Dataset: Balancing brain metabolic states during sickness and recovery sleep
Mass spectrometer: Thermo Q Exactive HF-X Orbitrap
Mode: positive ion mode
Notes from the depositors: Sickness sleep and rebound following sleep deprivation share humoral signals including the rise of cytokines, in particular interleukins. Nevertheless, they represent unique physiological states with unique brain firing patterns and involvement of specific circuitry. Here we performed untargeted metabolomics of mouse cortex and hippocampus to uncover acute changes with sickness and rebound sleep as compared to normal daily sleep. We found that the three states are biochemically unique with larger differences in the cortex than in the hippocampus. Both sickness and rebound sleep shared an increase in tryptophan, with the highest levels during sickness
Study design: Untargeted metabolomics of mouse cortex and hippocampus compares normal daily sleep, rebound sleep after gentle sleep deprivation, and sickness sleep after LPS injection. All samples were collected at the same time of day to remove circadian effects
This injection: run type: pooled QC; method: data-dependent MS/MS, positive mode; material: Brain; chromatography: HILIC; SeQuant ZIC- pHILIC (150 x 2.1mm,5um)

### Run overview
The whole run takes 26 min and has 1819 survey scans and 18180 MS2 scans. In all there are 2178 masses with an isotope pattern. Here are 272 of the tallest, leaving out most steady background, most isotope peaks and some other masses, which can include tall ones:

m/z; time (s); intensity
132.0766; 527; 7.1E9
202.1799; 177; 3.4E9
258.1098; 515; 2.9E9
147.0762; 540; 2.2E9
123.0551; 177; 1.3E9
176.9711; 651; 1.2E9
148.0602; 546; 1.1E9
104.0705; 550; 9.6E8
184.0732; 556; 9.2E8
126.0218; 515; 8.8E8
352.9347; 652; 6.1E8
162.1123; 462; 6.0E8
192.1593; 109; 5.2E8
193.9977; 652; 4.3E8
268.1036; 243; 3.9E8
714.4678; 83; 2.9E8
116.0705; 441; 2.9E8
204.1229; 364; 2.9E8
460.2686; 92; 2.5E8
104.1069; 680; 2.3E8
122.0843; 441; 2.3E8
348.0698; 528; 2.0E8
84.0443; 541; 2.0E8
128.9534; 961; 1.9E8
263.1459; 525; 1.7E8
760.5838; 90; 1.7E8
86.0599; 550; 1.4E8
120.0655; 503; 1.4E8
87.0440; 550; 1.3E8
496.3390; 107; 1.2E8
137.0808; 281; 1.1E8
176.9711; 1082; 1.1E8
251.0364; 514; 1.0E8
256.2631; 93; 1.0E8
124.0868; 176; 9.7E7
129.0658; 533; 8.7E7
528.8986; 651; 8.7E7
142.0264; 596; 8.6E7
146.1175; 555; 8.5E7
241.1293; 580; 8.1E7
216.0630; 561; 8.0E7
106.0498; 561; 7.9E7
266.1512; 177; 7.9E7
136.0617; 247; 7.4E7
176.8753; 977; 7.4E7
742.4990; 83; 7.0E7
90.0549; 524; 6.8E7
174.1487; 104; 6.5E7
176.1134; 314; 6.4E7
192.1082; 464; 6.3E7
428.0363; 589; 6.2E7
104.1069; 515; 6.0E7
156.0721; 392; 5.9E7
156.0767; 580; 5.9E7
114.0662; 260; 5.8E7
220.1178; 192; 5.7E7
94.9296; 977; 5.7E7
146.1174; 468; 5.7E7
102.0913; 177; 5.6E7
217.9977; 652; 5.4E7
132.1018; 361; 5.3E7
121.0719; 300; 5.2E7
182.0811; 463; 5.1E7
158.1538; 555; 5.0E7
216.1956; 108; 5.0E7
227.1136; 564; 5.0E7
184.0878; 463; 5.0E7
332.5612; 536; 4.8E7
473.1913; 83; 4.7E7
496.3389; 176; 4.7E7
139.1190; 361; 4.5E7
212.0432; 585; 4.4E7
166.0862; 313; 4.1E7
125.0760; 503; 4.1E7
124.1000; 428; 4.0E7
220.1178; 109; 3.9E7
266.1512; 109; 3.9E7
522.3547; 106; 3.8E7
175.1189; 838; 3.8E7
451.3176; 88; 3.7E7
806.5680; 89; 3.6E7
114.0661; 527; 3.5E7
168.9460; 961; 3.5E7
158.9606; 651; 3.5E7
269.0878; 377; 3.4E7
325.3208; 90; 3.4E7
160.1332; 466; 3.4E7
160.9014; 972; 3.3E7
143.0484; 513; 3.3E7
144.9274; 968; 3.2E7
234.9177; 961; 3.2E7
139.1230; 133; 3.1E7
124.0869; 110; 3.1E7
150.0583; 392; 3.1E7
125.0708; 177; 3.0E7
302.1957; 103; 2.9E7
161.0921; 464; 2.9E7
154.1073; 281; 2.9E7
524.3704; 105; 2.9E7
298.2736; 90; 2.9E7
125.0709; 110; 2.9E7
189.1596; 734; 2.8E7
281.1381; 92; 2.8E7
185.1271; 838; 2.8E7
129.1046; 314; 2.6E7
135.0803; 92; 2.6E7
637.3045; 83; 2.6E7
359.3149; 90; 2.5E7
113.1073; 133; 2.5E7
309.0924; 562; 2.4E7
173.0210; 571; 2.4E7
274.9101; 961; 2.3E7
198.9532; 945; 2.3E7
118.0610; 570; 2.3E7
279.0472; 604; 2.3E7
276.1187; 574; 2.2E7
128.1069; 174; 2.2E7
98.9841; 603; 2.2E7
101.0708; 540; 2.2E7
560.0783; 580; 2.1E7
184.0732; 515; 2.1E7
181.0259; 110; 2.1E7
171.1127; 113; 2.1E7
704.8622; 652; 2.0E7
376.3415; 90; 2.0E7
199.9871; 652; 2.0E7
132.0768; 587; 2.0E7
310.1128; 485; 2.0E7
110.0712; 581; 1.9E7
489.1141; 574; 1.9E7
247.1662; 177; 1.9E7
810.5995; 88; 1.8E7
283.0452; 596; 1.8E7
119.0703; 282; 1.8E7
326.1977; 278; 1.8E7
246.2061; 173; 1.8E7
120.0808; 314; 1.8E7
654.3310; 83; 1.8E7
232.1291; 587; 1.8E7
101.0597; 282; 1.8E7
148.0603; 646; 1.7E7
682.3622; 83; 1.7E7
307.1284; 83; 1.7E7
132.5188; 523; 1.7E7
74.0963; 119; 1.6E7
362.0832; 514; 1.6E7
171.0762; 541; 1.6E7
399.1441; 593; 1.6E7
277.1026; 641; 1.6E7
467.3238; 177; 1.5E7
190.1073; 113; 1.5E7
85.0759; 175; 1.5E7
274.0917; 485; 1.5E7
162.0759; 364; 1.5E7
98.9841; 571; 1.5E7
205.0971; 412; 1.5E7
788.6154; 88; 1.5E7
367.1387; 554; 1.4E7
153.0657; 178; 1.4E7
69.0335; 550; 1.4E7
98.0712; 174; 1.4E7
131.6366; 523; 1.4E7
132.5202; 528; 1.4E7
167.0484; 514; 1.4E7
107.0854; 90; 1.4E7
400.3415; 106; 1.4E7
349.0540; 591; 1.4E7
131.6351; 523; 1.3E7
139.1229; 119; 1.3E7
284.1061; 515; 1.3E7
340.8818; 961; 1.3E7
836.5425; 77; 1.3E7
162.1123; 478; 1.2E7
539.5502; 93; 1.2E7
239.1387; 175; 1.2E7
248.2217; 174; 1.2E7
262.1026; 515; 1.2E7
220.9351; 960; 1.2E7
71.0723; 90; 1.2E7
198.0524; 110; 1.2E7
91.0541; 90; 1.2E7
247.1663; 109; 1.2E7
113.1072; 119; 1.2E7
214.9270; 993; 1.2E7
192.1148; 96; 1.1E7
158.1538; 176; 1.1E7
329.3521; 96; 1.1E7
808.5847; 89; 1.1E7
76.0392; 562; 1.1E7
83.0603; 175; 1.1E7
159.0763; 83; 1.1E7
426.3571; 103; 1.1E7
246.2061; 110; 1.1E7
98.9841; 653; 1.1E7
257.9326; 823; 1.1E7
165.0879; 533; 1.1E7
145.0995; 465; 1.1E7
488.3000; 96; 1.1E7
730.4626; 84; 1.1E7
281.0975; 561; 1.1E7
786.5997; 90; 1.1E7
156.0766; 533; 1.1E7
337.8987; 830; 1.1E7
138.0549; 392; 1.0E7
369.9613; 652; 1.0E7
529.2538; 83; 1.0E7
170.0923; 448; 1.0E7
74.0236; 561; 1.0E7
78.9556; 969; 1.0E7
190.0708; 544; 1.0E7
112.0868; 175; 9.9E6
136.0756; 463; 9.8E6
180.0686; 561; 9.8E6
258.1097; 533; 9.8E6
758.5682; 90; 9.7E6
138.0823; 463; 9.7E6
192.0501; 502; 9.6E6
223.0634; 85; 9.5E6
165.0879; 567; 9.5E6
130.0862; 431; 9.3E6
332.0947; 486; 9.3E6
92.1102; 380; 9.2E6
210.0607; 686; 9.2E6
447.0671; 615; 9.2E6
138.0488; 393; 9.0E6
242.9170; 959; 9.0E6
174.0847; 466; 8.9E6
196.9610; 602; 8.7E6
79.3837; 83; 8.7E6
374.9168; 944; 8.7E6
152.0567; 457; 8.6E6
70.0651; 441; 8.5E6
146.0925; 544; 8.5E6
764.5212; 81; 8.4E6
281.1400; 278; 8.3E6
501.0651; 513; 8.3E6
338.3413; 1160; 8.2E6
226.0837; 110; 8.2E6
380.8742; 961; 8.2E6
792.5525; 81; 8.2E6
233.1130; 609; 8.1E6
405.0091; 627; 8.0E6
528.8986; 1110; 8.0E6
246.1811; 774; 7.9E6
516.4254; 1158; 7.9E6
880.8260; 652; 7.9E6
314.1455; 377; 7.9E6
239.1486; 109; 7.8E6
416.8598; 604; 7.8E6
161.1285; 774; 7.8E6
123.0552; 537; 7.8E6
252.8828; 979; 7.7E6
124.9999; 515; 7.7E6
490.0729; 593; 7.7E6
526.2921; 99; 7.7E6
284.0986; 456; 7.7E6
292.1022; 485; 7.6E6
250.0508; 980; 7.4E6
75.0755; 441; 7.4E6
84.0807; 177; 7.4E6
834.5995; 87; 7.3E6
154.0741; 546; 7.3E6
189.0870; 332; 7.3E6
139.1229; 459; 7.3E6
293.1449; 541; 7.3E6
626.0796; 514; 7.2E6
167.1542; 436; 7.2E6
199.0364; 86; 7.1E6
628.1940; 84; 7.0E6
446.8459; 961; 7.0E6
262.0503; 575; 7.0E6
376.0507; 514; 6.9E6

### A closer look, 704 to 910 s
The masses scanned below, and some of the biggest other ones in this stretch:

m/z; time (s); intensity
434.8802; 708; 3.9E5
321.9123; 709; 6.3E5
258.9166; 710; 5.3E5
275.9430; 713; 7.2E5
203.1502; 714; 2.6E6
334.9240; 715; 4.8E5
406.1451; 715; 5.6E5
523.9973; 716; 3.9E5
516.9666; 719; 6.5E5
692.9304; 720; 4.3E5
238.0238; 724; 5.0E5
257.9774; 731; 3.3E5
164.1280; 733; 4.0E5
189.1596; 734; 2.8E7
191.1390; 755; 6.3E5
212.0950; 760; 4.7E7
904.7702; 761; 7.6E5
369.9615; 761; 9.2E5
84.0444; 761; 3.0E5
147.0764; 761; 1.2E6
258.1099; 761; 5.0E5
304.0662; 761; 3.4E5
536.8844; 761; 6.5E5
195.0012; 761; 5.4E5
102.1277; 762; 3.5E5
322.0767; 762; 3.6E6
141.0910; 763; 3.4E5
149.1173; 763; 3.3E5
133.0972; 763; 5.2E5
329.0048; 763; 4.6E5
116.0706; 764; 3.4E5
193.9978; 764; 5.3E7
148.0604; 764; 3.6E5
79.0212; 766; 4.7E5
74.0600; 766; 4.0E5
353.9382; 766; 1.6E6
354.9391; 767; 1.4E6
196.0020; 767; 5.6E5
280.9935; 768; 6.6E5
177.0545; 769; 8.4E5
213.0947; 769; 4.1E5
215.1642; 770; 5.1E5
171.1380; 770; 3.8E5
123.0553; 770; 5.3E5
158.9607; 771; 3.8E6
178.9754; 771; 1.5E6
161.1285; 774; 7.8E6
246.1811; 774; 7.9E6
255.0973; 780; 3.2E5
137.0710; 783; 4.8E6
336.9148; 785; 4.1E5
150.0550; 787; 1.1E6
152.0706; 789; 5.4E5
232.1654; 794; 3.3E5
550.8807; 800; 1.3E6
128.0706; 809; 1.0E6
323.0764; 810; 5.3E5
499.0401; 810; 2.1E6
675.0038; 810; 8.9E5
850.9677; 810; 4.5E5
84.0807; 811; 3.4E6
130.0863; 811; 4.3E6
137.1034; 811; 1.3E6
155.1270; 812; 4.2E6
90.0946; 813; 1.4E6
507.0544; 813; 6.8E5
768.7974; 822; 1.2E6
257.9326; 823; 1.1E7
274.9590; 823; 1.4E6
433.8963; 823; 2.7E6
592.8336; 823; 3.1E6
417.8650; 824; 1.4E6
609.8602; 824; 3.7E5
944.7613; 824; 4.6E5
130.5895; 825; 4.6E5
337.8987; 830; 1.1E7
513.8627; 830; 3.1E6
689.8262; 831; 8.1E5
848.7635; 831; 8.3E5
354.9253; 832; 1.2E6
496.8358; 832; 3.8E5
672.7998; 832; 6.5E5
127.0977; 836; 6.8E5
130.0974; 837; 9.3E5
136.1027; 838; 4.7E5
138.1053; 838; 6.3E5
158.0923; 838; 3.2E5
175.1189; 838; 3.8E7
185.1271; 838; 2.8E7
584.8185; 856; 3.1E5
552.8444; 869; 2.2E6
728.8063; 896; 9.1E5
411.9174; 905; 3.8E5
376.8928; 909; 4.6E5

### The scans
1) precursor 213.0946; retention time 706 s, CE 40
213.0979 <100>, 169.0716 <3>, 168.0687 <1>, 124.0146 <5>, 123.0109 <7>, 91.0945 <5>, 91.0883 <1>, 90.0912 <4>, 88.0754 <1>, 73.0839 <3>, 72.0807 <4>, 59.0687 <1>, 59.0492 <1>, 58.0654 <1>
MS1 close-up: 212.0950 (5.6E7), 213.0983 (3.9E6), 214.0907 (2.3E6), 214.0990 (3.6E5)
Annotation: Low-mass fragments fit 169.0716 C6H9N4O2+, 90.0912 C4H12NO+, 88.0754 C4H10NO+, 59.0492 C3H7O+, 58.0654 C3H8N+. Formula: undetermined. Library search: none. The spectrum may be mixed.

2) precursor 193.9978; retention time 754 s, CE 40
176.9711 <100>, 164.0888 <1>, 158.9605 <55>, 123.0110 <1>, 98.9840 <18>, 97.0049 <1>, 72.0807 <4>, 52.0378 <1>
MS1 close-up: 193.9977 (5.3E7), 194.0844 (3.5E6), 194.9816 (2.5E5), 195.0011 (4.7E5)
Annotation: [M+NH4]+ of CH6O6P2, probably Medronic acid, O=P(O)(O)CP(=O)(O)O. Likely class: Organic phosphonic acids and derivatives.
Peak formulas, by exact mass: 158.9605 = CH5O5P2+ loss of H2O + NH3; 176.9711 = CH7O6P2+ loss of NH3
Ranked candidates for CH6O6P2 [M+NH4]+: Medronic acid, O=P(O)(O)CP(=O)(O)O, p=0.80; other, p=0.20

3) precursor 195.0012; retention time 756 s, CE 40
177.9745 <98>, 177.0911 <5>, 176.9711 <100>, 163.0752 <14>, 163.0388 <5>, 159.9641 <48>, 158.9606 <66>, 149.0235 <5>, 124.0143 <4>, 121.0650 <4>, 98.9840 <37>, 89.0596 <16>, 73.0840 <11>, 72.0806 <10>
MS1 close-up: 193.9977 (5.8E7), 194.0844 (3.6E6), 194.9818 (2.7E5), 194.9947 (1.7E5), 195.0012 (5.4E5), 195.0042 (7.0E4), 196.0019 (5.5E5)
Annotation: Composition CH10NO6P2+; not identified further. What was isolated is the M+1 isotope of that ion. The spectrum may be mixed.

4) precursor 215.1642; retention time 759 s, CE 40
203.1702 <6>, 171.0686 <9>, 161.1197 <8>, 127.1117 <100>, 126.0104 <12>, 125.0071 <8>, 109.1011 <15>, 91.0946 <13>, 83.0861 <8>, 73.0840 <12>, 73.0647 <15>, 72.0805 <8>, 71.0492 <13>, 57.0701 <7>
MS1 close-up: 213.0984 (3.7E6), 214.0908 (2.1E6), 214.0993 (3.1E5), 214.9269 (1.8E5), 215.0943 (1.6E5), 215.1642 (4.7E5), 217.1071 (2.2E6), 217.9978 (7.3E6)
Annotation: Ion C12H23O3+, likely [M+H]+ of C12H22O3; structure open.
Peak formulas, by exact mass: 57.0701 = C4H9+; 71.0492 = C4H7O+; 73.0647 = C4H9O+; 83.0861 = C6H11+; 109.1011 = C8H13+; 127.1117 = C8H15O+ loss of C4H8O2

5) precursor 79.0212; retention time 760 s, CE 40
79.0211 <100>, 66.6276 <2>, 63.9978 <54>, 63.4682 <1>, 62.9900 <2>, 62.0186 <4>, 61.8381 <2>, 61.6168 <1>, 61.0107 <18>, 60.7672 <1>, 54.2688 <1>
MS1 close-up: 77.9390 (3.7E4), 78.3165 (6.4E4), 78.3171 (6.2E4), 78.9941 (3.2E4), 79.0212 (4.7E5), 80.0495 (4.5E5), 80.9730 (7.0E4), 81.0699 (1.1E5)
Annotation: Tentatively Dimethyl sulfoxide, C[S+](C)[O-] (C2H6OS, [M+H]+).
Peak formulas, by exact mass: 61.0107 = C2H5S+ loss of H2O; 79.0211 = precursor
Ranked candidates for C2H6OS [M+H]+: Dimethyl sulfoxide, C[S+](C)[O-], p=0.65; other, p=0.35

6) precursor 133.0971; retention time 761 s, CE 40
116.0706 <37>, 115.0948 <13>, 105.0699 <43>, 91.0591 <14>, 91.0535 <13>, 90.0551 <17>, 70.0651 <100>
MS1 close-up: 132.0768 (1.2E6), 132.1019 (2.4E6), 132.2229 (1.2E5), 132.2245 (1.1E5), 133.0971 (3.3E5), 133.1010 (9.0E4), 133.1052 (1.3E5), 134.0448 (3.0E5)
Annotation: Mass differences fit NH3 to 116.0706. Low-mass fragments fit 116.0706 C5H10NO2+, 90.0551 C3H8NO2+, 70.0651 C4H8N+. Formula: undetermined. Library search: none.

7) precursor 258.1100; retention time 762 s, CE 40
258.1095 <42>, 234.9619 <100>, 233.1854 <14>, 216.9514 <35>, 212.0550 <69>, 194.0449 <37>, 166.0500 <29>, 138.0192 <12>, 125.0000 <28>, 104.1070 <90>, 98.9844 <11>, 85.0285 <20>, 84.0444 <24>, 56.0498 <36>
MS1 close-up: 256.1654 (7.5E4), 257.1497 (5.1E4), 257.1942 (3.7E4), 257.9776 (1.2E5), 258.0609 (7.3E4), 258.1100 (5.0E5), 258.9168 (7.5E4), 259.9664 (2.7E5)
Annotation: Ion formula probably C8H21NO6P+.

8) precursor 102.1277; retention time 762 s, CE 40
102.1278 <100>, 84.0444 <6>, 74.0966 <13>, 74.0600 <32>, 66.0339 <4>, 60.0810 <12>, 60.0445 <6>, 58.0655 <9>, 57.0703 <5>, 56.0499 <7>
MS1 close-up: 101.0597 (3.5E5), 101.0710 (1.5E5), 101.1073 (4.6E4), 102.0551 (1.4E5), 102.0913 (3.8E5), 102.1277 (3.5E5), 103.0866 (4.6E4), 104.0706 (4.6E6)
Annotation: Ion C6H16N+, likely [M+H]+ of C6H15N; structure open. The spectrum may be mixed.

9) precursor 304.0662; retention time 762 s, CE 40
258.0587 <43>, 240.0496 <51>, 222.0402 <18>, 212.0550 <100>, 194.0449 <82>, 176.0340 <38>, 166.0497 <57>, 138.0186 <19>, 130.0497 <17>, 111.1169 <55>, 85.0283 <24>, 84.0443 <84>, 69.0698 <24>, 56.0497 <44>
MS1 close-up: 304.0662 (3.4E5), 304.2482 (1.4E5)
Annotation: Composition C11H14NO9+; not identified further. Likely class: Carboxylic acids and derivatives.
Peak formulas, by exact mass: 56.0497 = C3H6N+; 69.0698 = C5H9+; 84.0443 = C4H6NO+; 85.0283 = C4H5O2+; 130.0497 = C5H8NO3+; 138.0186 = C6H4NO3+; 166.0497 = C8H8NO3+; 176.0340 = C9H6NO3+; 194.0449 = C9H8NO4+; 212.0550 = C9H10NO5+ loss of C2H4O4; 222.0402 = C10H8NO5+; 240.0496 = C10H10NO6+ loss of CH2O2 + H2O
Ranked candidates: O=C(O)CCC(C(=O)O)N1C(=O)CC(O)(CC(=O)O)C1=O as [M+H]+, p=0.17; O=C(O)CCC(NC(=O)CC(O)(CC(=O)O)C(=O)O)C(=O)O as [M+H-H2O]+, p=0.07; other, p=0.76

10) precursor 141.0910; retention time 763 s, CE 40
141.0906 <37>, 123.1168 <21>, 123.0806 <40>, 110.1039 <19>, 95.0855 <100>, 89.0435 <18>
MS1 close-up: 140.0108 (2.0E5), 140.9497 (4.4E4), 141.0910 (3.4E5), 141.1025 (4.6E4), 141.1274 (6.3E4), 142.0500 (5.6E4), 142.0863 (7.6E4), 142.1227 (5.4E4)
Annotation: Ion C8H13O2+, likely [M+H]+ of C8H12O2; structure open.
Peak formulas, by exact mass: 95.0855 = C7H11+ loss of CH2O2; 123.0806 = C8H11O+ loss of H2O; 141.0906 = precursor

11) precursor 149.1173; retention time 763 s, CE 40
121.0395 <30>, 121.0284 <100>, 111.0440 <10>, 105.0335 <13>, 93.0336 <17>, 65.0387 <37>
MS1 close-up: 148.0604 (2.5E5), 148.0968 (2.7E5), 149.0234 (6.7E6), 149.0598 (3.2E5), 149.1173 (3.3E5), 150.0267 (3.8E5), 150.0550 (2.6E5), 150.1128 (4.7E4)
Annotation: Ion formula probably C7H17O3+. The spectrum may be mixed.

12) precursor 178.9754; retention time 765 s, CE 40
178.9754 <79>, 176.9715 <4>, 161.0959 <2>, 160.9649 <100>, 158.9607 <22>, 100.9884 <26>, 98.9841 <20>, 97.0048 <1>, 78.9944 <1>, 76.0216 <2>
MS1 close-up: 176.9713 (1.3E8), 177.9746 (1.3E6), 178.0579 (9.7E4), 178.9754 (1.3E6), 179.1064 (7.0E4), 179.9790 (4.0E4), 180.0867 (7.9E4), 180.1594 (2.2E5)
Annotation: Likely inorganic or metal-containing ion.

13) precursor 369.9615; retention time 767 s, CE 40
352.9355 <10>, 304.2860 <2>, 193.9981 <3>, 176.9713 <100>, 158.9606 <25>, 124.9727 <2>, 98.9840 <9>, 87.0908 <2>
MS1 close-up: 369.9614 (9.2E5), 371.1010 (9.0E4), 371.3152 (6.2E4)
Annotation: Likely inorganic or metal-containing ion.

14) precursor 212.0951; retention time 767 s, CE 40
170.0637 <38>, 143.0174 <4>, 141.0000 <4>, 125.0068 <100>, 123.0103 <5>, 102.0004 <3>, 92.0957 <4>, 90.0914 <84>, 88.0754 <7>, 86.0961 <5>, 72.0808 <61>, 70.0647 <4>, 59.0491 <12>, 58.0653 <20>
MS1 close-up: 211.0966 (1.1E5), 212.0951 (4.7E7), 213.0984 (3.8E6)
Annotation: Ion C7H18NO4S+, likely [M+H]+ of C7H17NO4S; structure open. Likely class: Organic sulfonic acids and derivatives.
Peak formulas, by exact mass: 58.0653 = C3H8N+; 59.0491 = C3H7O+; 72.0808 = C4H10N+; 86.0961 = C5H12N+; 88.0754 = C4H10NO+; 90.0914 = C4H12NO+; 123.0103 = C3H7O3S+ loss of C4H11NO
Ranked candidates for C7H17NO4S [M+H]+: C[N+](C)(CCO)CCCS(=O)(=O)[O-], p=0.33; CCN(CCO)CCCS(=O)(=O)O (in silico), p=0.04; other, p=0.63

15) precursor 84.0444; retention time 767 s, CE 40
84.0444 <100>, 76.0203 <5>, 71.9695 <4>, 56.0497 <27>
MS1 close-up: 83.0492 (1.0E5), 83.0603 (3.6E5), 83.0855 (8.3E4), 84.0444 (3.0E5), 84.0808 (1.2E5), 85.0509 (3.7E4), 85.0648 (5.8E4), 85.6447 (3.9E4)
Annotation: Ion C4H6NO+, likely [M+H]+ of C4H5NO; structure open.
Peak formulas, by exact mass: 56.0497 = C3H6N+ loss of CO; 84.0444 = precursor

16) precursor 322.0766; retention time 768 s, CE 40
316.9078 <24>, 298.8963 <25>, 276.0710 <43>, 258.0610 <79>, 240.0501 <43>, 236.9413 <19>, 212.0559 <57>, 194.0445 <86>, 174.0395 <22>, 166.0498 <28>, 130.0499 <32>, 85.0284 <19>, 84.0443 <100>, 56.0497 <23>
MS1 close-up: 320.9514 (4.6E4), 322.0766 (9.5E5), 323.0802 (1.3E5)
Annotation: Composition C11H16NO10+; not identified further. Likely class: Carboxylic acids and derivatives.
Peak formulas, by exact mass: 56.0497 = C3H6N+; 84.0443 = C4H6NO+; 85.0284 = C4H5O2+; 130.0499 = C5H8NO3+; 166.0498 = C8H8NO3+; 174.0395 = C6H8NO5+; 194.0445 = C9H8NO4+; 212.0559 = C9H10NO5+; 240.0501 = C10H10NO6+; 258.0610 = C10H12NO7+ loss of CH2O2 + H2O; 276.0710 = C10H14NO8+ loss of CH2O2

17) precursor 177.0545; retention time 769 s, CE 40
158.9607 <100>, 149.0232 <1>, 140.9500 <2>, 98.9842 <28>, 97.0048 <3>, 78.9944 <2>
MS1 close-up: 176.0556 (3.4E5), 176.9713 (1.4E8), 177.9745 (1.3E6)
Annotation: Reads as calcium adduct ion (CaC4H13N2O3+). The spectrum may be mixed.

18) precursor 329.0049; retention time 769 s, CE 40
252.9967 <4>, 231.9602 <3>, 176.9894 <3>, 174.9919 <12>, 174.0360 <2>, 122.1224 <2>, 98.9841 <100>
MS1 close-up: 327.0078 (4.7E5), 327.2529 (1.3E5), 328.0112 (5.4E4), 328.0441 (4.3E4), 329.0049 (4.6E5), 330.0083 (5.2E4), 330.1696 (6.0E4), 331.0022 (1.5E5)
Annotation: Composition C9H19Cl3O4P+; not identified further. Likely class: Organic phosphoric acids and derivatives. What was isolated is the M+2 isotope of that ion.

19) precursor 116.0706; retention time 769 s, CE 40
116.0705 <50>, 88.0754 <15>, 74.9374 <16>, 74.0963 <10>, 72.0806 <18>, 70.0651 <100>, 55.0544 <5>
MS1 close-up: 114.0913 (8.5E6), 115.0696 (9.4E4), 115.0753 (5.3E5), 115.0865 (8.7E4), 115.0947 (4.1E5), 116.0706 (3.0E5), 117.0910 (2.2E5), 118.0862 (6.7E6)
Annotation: [M+H]+ of C5H9NO2; probably Proline, O=C(O)C1CCCN1 or a near isomer. Likely class: Carboxylic acids and derivatives.
Peak formulas, by exact mass: 55.0544 = C4H7+ loss of CH3NO2; 70.0651 = C4H8N+ loss of CH2O2; 72.0806 = C4H10N+ loss of CO2; 88.0754 = C4H10NO+ loss of CO; 116.0705 = precursor
Ranked candidates for C5H9NO2 [M+H]+: Proline, O=C(O)C1CCCN1, p=0.39; 2-(prop-1-enylamino)acetic acid, CC=CNCC(=O)O, p=0.03; other, p=0.58

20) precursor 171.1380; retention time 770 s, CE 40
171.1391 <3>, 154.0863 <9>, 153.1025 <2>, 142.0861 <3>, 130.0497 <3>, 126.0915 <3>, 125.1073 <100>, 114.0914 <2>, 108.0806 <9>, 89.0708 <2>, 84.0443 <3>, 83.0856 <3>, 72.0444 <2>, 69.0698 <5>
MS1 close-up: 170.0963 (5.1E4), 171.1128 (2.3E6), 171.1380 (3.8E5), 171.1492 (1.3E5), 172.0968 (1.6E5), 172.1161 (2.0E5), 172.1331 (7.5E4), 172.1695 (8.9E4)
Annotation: Ion formula probably C10H19O2+. The spectrum may be mixed.

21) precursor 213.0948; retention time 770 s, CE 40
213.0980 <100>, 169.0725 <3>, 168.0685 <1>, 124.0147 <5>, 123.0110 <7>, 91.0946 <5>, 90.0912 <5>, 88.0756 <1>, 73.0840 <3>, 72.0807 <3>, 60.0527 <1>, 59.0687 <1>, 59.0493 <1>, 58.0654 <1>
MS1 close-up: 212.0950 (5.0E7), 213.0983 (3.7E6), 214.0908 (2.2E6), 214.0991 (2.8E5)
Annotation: Low-mass fragments fit 90.0912 C4H12NO+, 88.0756 C4H10NO+, 59.0493 C3H7O+, 58.0654 C3H8N+. Formula: undetermined. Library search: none. The spectrum may be mixed.

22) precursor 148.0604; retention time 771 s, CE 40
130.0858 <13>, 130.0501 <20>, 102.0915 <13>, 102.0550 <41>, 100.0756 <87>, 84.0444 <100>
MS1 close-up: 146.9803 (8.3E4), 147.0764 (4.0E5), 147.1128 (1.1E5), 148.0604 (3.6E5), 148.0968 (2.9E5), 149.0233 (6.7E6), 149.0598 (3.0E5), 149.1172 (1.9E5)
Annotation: Tentatively glutamic acid, NC(CCC(=O)O)C(=O)O (C5H9NO4, [M+H]+). Likely class: Carboxylic acids and derivatives.
Peak formulas, by exact mass: 84.0444 = C4H6NO+ loss of CH2O2 + H2O; 102.0550 = C4H8NO2+ loss of CH2O2; 130.0501 = C5H8NO3+ loss of H2O
Ranked candidates for C5H9NO4 [M+H]+: glutamic acid, NC(CCC(=O)O)C(=O)O, p=0.58; other, p=0.42

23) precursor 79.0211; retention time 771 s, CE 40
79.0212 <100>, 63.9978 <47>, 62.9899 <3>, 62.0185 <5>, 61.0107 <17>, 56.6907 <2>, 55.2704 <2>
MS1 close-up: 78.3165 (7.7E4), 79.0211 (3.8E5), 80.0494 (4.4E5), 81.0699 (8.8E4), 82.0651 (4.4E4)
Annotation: Tentatively Dimethyl sulfoxide, C[S+](C)[O-] (C2H6OS, [M+H]+).
Peak formulas, by exact mass: 61.0107 = C2H5S+ loss of H2O; 62.9899 = CH3OS+ loss of CH4; 79.0212 = precursor
Ranked candidates for C2H6OS [M+H]+: Dimethyl sulfoxide, C[S+](C)[O-], p=0.65; other, p=0.35

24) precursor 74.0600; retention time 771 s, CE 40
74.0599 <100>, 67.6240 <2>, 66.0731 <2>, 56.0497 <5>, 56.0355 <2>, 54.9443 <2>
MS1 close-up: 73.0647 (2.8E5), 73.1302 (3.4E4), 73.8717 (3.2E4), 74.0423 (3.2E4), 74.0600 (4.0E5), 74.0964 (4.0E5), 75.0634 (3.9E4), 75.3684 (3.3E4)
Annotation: Ion C3H8NO+, likely [M+H]+ of C3H7NO; structure open. The spectrum may be mixed.

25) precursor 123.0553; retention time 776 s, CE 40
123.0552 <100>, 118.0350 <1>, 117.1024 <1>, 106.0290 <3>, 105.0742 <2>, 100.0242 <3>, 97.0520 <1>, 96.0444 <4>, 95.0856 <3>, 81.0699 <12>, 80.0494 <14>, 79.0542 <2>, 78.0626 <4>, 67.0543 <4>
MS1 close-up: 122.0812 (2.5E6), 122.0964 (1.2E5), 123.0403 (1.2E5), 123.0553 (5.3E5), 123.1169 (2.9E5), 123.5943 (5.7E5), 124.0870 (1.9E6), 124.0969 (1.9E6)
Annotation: [M+H]+ of C6H6N2O; a weak lead is Nicotinamide, NC(=O)c1cccnc1 or something close to it. The spectrum may be mixed.

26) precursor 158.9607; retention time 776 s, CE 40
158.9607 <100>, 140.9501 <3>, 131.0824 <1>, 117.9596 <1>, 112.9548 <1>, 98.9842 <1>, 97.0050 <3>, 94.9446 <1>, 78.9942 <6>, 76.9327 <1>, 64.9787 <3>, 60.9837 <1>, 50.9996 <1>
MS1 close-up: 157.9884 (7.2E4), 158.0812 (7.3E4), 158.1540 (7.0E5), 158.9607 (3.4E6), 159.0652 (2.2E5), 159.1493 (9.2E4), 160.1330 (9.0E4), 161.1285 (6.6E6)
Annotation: Composition CH5O5P2+; not identified further. Likely class: Organic phosphonic acids and derivatives. This scan alone may not settle the call.
Peak formulas, by exact mass: 112.9548 = H3O3P2+ loss of CH2O2; 140.9501 = CH3O4P2+ loss of H2O; 158.9607 = precursor

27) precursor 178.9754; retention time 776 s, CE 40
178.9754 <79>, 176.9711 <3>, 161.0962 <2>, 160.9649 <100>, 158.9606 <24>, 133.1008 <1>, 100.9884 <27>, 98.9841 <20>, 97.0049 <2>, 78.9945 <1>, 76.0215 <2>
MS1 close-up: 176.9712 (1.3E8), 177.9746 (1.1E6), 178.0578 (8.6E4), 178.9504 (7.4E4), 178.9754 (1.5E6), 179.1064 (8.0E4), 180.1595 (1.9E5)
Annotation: Likely inorganic or metal-containing ion.

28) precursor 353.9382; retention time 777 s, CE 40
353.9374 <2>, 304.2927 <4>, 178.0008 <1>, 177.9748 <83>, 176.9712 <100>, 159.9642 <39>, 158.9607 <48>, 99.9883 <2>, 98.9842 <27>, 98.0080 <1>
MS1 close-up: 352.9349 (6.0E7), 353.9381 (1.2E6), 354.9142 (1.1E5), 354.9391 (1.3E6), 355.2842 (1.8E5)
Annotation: Likely inorganic or metal-containing ion.

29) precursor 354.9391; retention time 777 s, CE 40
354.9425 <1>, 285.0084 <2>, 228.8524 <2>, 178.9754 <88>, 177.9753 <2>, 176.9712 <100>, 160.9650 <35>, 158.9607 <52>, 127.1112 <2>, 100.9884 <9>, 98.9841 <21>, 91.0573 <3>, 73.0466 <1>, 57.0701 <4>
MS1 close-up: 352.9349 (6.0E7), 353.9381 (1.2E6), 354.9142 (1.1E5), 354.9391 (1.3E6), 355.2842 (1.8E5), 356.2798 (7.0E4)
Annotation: Likely inorganic or metal-containing ion.

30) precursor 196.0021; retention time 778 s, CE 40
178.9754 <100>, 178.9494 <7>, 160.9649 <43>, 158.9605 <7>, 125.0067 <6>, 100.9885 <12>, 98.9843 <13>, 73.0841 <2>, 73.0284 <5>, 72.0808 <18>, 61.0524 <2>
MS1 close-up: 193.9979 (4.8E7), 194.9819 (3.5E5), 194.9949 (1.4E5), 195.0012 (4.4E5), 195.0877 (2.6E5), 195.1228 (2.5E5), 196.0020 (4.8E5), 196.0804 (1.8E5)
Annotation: Likely inorganic or metal-containing ion.

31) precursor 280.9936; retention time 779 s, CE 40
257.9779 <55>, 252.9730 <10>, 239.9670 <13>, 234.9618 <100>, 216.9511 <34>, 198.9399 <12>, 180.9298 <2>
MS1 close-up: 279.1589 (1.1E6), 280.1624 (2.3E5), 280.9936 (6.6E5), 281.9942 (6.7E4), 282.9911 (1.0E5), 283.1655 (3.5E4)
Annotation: Likely inorganic or metal-containing ion.

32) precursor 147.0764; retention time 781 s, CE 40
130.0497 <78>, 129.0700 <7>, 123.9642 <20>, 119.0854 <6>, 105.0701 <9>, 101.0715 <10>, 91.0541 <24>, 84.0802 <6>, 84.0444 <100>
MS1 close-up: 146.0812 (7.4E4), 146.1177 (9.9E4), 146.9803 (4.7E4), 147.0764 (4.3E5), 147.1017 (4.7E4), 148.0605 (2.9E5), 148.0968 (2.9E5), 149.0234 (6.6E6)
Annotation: [M+H]+ of C5H10N2O3; a weak lead is Glutamine, NC(=O)CCC(N)C(=O)O or something close to it. Likely class: Carboxylic acids and derivatives.
Peak formulas, by exact mass: 84.0444 = C4H6NO+ loss of CH5NO2; 101.0715 = C4H9N2O+ loss of CH2O2; 130.0497 = C5H8NO3+ loss of NH3
Ranked candidates for C5H10N2O3 [M+H]+: Glutamine, NC(=O)CCC(N)C(=O)O, p=0.46; other, p=0.54

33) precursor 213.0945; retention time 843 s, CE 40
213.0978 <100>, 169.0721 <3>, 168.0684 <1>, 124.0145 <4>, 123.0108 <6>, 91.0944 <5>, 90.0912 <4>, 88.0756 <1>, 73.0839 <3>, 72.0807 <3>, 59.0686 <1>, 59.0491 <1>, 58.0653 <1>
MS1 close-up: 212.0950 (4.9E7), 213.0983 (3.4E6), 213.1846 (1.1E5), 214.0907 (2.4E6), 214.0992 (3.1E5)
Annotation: Low-mass fragments fit 90.0912 C4H12NO+, 88.0756 C4H10NO+, 59.0491 C3H7O+, 58.0653 C3H8N+. Formula: undetermined. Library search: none. The spectrum may be mixed.

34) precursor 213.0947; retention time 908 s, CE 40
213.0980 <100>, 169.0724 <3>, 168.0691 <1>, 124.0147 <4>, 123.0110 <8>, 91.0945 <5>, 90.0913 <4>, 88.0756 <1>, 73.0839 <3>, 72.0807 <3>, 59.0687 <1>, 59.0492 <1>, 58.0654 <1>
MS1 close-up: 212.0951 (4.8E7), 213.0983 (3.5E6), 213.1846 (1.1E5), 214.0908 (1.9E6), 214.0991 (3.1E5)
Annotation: Low-mass fragments fit 90.0913 C4H12NO+, 88.0756 C4H10NO+, 59.0492 C3H7O+, 58.0654 C3H8N+. Formula: undetermined. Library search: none. The spectrum may be mixed.

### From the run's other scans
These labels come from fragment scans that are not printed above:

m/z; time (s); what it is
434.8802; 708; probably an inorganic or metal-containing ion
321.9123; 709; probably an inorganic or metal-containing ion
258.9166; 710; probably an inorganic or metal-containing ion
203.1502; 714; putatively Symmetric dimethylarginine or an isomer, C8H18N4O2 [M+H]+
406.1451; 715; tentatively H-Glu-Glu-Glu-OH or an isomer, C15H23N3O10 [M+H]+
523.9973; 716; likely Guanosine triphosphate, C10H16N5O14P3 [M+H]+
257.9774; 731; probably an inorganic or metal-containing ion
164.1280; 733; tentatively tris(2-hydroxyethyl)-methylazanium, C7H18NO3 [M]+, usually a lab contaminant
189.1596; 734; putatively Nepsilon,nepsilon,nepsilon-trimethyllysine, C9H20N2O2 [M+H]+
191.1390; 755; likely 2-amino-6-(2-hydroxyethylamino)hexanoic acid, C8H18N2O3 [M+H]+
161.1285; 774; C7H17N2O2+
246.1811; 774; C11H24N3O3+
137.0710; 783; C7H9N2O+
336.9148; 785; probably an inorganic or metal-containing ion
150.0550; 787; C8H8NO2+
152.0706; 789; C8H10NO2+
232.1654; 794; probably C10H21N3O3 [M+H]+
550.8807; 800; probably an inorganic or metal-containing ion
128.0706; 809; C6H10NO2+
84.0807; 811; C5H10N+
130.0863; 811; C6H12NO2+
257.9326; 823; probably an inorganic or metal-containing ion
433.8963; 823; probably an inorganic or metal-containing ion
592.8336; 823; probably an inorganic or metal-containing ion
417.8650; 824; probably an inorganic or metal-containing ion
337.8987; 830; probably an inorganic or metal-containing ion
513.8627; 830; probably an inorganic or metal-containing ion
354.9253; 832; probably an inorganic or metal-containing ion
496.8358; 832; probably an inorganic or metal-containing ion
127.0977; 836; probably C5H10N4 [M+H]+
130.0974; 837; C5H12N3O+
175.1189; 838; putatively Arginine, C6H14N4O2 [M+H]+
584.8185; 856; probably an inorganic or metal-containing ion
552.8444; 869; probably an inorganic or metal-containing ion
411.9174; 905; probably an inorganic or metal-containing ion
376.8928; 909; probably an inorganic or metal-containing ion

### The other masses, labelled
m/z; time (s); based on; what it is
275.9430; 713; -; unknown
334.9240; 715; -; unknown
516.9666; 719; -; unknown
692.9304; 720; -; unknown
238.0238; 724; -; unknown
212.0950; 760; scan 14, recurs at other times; probably C7H17NO4S [M+H]+ (perhaps background, or a peak's tail)
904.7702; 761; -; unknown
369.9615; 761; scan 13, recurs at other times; probably an inorganic or metal-containing ion (perhaps background, or a peak's tail)
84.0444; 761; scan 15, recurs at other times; probably C4H5NO [M+H]+ (perhaps background, or a peak's tail)
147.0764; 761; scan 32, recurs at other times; tentatively Glutamine or an isomer, C5H10N2O3 [M+H]+ (perhaps background, or a peak's tail)
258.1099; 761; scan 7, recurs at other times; tentatively C8H21NO6P+ (perhaps background, or a peak's tail)
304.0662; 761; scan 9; C11H14NO9+
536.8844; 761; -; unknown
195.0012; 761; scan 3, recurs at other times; perhaps an isotope peak of CH10NO6P2+ (perhaps background, or a peak's tail)
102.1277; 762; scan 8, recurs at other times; probably C6H15N [M+H]+ (the spectrum may be mixed) (perhaps background, or a peak's tail)
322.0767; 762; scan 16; C11H16NO10+
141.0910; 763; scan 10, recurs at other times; probably C8H12O2 [M+H]+ (perhaps background, or a peak's tail)
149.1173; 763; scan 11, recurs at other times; tentatively C7H17O3+ (the spectrum may be mixed) (perhaps background, or a peak's tail)
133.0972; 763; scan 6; unknown
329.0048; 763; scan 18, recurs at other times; perhaps an isotope peak of C9H19Cl3O4P+ (perhaps background, or a peak's tail)
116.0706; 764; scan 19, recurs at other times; likely Proline or an isomer, C5H9NO2 [M+H]+ (perhaps background, or a peak's tail)
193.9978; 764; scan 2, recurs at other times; likely Medronic acid, CH6O6P2 [M+NH4]+ (perhaps background, or a peak's tail)
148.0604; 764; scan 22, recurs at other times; tentatively glutamic acid, C5H9NO4 [M+H]+ (perhaps background, or a peak's tail)
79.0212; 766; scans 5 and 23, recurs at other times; tentatively Dimethyl sulfoxide, C2H6OS [M+H]+, usually a lab contaminant (perhaps background, or a peak's tail)
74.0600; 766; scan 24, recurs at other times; probably C3H7NO [M+H]+ (the spectrum may be mixed) (perhaps background, or a peak's tail)
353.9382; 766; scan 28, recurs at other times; probably an inorganic or metal-containing ion (perhaps background, or a peak's tail)
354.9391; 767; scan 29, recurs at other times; probably an inorganic or metal-containing ion (perhaps background, or a peak's tail)
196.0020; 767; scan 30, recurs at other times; probably an inorganic or metal-containing ion (perhaps background, or a peak's tail)
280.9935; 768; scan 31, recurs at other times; probably an inorganic or metal-containing ion (perhaps background, or a peak's tail)
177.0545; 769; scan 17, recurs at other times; probably a calcium adduct ion (perhaps background, or a peak's tail)
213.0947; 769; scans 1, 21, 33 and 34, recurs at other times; unknown (perhaps background, or a peak's tail)
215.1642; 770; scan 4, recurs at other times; probably C12H22O3 [M+H]+ (perhaps background, or a peak's tail)
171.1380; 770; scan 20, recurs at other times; tentatively C10H19O2+ (the spectrum may be mixed) (perhaps background, or a peak's tail)
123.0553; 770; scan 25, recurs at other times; tentatively Nicotinamide or an isomer, C6H6N2O [M+H]+ (the spectrum may be mixed) (perhaps background, or a peak's tail)
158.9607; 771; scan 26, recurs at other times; probably CH5O5P2+ (perhaps background, or a peak's tail)
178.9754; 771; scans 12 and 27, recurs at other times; probably an inorganic or metal-containing ion (perhaps background, or a peak's tail)
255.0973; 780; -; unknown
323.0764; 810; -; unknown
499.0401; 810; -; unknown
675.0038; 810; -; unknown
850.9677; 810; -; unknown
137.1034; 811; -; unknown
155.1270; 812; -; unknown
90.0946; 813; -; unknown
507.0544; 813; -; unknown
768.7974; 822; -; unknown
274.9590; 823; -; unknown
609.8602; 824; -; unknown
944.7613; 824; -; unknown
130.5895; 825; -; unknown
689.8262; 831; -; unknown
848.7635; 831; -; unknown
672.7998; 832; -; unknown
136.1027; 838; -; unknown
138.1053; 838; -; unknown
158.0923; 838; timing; probably [M+H-NH3]+ of the molecule that gives 175.1189 (putatively Arginine)
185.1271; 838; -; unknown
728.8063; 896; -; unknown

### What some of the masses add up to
- At 838 s, 2 masses probably come from one molecule, putatively Arginine (C6H14N4O2): 175.1189 [M+H]+ and 158.0923 [M+H-NH3]+.